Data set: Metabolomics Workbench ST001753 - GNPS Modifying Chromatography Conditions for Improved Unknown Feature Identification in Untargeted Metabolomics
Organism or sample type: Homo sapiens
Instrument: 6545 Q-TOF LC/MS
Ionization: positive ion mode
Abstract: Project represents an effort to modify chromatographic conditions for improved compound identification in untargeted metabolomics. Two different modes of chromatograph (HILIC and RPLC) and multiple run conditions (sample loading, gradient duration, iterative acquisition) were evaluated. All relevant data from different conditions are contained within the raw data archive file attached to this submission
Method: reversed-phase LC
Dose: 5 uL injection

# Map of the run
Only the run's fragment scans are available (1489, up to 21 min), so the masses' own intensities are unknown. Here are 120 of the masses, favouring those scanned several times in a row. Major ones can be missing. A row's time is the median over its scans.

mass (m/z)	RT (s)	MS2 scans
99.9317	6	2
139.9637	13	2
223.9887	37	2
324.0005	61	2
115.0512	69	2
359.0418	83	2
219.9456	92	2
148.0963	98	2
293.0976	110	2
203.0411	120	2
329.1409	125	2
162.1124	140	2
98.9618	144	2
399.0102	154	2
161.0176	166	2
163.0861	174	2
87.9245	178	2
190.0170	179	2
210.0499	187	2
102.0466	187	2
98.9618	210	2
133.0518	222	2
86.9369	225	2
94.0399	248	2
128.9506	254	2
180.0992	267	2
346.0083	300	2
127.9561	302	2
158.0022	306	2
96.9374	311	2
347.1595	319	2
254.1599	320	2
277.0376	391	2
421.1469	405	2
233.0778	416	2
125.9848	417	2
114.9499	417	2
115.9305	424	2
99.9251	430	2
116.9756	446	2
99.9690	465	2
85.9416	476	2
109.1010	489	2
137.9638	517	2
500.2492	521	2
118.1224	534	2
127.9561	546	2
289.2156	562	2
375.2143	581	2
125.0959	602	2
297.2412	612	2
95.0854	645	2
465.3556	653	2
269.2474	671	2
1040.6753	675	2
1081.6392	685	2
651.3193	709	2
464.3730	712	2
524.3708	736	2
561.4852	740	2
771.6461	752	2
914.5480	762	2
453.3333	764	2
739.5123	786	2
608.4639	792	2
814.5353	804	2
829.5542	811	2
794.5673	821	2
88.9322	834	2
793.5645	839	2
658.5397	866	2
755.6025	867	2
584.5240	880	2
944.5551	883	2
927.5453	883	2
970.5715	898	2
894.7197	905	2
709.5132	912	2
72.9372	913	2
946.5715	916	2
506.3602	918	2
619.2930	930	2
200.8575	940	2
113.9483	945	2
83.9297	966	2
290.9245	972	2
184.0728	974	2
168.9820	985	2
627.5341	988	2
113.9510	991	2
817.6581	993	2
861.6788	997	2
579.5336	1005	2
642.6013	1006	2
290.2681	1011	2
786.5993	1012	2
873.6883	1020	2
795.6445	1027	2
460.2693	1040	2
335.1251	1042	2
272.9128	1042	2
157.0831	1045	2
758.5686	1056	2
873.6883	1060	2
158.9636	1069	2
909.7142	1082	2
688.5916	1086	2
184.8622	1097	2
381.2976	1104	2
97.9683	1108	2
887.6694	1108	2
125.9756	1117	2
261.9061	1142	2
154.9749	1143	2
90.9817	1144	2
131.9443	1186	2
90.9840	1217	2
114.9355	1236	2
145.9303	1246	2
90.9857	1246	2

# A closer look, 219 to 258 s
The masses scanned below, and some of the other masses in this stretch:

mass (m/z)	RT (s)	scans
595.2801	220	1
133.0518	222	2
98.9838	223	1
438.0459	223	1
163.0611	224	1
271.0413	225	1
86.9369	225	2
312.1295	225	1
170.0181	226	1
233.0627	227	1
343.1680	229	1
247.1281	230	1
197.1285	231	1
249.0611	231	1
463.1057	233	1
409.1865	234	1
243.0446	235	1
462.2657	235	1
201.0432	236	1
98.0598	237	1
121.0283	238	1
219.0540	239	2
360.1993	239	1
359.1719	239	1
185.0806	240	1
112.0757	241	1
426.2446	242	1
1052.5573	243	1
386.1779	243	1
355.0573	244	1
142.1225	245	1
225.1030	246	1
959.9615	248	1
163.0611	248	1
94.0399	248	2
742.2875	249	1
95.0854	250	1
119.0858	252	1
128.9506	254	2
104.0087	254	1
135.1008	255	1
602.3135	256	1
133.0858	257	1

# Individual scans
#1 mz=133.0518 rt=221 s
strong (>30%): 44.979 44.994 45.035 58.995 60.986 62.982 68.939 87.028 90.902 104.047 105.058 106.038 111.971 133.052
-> Losses from the precursor: CO to 105.058. Fragments with one fitting formula: 45.035 C2H5O+.

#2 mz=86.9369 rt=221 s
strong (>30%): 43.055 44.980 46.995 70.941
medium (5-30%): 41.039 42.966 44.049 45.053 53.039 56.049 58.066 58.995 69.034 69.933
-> Unknown.

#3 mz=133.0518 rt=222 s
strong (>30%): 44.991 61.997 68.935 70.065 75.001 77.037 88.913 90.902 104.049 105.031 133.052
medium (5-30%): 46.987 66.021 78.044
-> Fragments with one fitting formula: 104.049 C7H6N+, 70.065 C4H8N+. Commonly read as 70.065 (proline immonium), though other structures fit.

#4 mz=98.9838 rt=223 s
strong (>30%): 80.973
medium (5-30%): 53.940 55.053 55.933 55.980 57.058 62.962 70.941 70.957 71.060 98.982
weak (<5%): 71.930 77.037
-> Likely inorganic or metal-containing ion. Estimated probability 0.80.

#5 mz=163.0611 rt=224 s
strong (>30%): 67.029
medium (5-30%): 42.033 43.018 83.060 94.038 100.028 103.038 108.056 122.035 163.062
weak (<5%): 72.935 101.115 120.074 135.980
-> Assigned product ions: 67.029 C3H3N2+, 43.018 C2H3O+. Composition C7H7N4O+; not identified further. Estimated probability 1.00.

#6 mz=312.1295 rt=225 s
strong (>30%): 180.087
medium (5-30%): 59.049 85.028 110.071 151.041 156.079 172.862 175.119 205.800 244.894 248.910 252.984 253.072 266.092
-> Formula candidates: C11H22NO9+, score 0.11. Losses from the precursor: C5H8O4 to 180.087. Fragments with one fitting formula: 59.049 C3H7O+.

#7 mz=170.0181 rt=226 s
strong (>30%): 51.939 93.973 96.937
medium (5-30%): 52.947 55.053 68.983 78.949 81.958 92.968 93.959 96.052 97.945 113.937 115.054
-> No confident match or formula.

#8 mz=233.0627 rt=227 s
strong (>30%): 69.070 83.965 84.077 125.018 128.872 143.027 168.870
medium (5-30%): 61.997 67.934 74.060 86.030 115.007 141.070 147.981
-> Fragments with one fitting formula: 141.070 C11H9+, 74.060 C3H8NO+, 69.070 C5H9+.

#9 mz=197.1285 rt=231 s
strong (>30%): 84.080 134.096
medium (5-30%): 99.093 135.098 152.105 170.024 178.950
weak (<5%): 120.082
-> Fragments: 134.096 C9H12N+, 99.093 C5H11N2+, 84.080 C5H10N+. Tentatively alpha-Amino-1H-pyrrole-1-hexanoic acid, NC(CCCCn1cccc1)C(=O)O (C10H16N2O2, [M+H]+). Estimated probability 0.55. Likely class: Carboxylic acids and derivatives.
Possible structures for C10H16N2O2 [M+H]+ (probability):
- alpha-Amino-1H-pyrrole-1-hexanoic acid, NC(CCCCn1cccc1)C(=O)O (0.55)
- 2-amino-6-(1H-pyrrol-2-yl)hexanoic acid, NC(CCCCc1ccc[nH]1)C(=O)O (0.05)
- none of these (0.40)

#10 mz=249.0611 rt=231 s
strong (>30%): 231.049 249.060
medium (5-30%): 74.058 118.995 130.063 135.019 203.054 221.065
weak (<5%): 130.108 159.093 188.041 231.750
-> [M+H]+ of C10H8N4O4, probably Indigoidine, N=C1C=C(c2cc(N)c(=O)[nH]c2O)C(=O)NC1=O. Estimated probability 0.70.
Possible structures for C10H8N4O4 [M+H]+ (probability):
- Indigoidine, N=C1C=C(c2cc(N)c(=O)[nH]c2O)C(=O)NC1=O (0.70)
- none of these (0.30)

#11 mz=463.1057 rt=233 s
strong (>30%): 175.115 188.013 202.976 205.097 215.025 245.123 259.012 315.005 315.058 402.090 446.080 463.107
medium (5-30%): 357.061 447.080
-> Formula candidates: C23H19N4O5S+, score 0.27. Losses from the precursor: NH3 to 446.080.

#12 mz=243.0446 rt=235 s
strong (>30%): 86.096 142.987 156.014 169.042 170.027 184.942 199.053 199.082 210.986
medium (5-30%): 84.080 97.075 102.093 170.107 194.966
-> Losses from the precursor: CO2 to 199.053. Fragments with one fitting formula: 84.080 C5H10N+. Commonly read as 84.080 (lysine or pipecolate immonium), though other structures fit.

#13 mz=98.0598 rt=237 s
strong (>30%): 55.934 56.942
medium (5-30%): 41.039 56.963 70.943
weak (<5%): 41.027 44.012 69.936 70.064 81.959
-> Tentative composition C5H8NO+. Possibly formed in the source. Much of the strong signal is not assigned to this ion.

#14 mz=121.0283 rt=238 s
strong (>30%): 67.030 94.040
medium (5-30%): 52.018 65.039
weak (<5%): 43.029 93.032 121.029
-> Tentative composition C7H5O2+. Possibly formed in the source.

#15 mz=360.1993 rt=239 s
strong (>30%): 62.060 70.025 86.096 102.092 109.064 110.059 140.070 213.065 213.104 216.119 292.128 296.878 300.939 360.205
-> Fragments with one fitting formula: 102.092 C5H12NO+, 86.096 C5H12N+, 62.060 C2H8NO+. Commonly read as 86.096 (leucine or isoleucine immonium), though other structures fit.

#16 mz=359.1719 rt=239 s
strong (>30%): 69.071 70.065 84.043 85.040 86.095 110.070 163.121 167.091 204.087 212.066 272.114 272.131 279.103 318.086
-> Formula candidates: C18H23N4O4+, score 0.10. Fragments with one fitting formula: 86.095 C5H12N+, 85.040 C3H5N2O+, 70.065 C4H8N+. Commonly read as 70.065 (proline immonium), though other structures fit.

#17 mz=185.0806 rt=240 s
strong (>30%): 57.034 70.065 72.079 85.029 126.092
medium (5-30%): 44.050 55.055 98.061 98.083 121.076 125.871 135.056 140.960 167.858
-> Fragments with one fitting formula: 121.076 C7H9N2+, 85.029 C4H5O2+, 57.034 C3H5O+, 55.055 C4H7+, 44.050 C2H6N+.

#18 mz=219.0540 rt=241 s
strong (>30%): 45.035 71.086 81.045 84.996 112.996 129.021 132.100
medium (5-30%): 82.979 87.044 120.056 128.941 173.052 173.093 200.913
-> Fragments with one fitting formula: 87.044 C4H7O2+, 81.045 C4H5N2+, 71.086 C5H11+.

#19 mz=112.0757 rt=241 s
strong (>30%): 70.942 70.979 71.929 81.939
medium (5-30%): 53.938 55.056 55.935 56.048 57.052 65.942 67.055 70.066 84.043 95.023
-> Composition C6H10NO+; not identified further. Much of the strong signal is not assigned to this ion.

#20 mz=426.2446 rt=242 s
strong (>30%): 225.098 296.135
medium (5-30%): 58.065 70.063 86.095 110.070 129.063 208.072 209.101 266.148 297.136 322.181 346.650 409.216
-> Losses from the precursor: NH3 to 409.216. Fragments with one fitting formula: 86.095 C5H12N+, 58.065 C3H8N+. Commonly read as 86.095 (leucine or isoleucine immonium), though other structures fit.

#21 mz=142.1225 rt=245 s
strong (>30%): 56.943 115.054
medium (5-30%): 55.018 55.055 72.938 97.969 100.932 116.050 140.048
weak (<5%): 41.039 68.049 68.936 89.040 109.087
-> Tentative composition C8H16NO+. This spectrum alone may not be enough to confirm it. Much of the strong signal is not assigned to this ion.

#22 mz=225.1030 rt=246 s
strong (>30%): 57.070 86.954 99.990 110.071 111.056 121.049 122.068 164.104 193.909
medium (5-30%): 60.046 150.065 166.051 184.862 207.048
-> Fragments with one fitting formula: 57.070 C4H9+.

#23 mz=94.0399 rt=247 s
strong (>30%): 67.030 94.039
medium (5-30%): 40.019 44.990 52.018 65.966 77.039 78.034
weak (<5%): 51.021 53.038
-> Likely formula C4H3N3 ([M+H]+, ion C4H4N3+). Estimated probability 0.92.

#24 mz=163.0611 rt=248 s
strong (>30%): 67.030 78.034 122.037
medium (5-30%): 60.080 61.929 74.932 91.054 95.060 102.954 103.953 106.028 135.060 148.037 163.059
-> Fragments with one fitting formula: 91.054 C7H7+, 78.034 C5H4N+, 67.030 C3H3N2+, 60.080 C3H10N+.

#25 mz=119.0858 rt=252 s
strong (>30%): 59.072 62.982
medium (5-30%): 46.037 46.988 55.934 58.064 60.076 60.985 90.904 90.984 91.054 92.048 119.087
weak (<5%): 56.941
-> Tentative composition C9H11+. Possibly formed in the source. Much of the strong signal is not assigned to this ion.

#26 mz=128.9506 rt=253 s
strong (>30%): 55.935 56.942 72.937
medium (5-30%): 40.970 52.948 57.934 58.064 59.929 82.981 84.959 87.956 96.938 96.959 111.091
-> Likely inorganic or metal-containing ion. Estimated probability 0.80.

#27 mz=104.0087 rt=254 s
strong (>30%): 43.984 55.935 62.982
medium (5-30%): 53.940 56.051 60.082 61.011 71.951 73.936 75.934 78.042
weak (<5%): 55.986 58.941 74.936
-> Likely inorganic or metal-containing ion. Estimated probability 0.80.

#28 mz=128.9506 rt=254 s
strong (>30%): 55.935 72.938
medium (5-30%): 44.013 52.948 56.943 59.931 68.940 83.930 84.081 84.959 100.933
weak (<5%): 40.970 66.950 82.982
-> Likely inorganic or metal-containing ion. Estimated probability 0.80.

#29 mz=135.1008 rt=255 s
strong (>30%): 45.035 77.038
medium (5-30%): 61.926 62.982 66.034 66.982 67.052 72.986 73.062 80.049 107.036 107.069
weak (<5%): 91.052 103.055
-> Losses from the precursor: C2H4 to 107.069. Fragments with one fitting formula: 107.069 C4H11O3+, 45.035 C2H5O+.

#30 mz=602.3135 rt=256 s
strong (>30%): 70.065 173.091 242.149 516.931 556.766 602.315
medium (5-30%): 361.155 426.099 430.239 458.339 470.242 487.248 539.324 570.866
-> Fragments with one fitting formula: 173.091 C7H13N2O3+, 70.065 C4H8N+. Commonly read as 70.065 (proline immonium), though other structures fit.

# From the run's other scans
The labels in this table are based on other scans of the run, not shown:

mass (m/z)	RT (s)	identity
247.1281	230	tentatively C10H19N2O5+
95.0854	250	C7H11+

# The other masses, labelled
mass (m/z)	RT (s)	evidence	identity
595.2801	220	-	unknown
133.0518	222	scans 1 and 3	unknown
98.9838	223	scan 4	probably an inorganic or metal-containing ion
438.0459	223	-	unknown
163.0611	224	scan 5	C7H7N4O+
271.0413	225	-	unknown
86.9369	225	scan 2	unknown
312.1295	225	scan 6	unknown
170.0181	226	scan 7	unknown
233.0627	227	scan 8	unknown
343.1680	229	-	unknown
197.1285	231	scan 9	tentatively alpha-Amino-1H-pyrrole-1-hexanoic acid, C10H16N2O2 [M+H]+
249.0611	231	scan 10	likely Indigoidine, C10H8N4O4 [M+H]+
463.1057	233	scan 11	unknown
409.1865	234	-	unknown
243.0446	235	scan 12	unknown
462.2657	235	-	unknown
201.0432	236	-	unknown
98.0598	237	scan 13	tentatively C5H8NO+ (the spectrum may be mixed)
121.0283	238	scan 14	tentatively C7H5O2+
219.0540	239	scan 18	unknown
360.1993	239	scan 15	unknown
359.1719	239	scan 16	unknown
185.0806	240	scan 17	unknown
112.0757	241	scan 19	probably C6H10NO+ (the spectrum may be mixed)
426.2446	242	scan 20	unknown
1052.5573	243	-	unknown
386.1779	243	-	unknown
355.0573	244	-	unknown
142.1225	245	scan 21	tentatively C8H16NO+ (the spectrum may be mixed)
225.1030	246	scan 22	unknown
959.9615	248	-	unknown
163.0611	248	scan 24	unknown
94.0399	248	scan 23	probably C4H3N3 [M+H]+
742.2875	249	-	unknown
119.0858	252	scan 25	tentatively C9H11+ (the spectrum may be mixed)
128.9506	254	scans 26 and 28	probably an inorganic or metal-containing ion
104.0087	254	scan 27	probably an inorganic or metal-containing ion
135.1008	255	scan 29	unknown
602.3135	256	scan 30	unknown
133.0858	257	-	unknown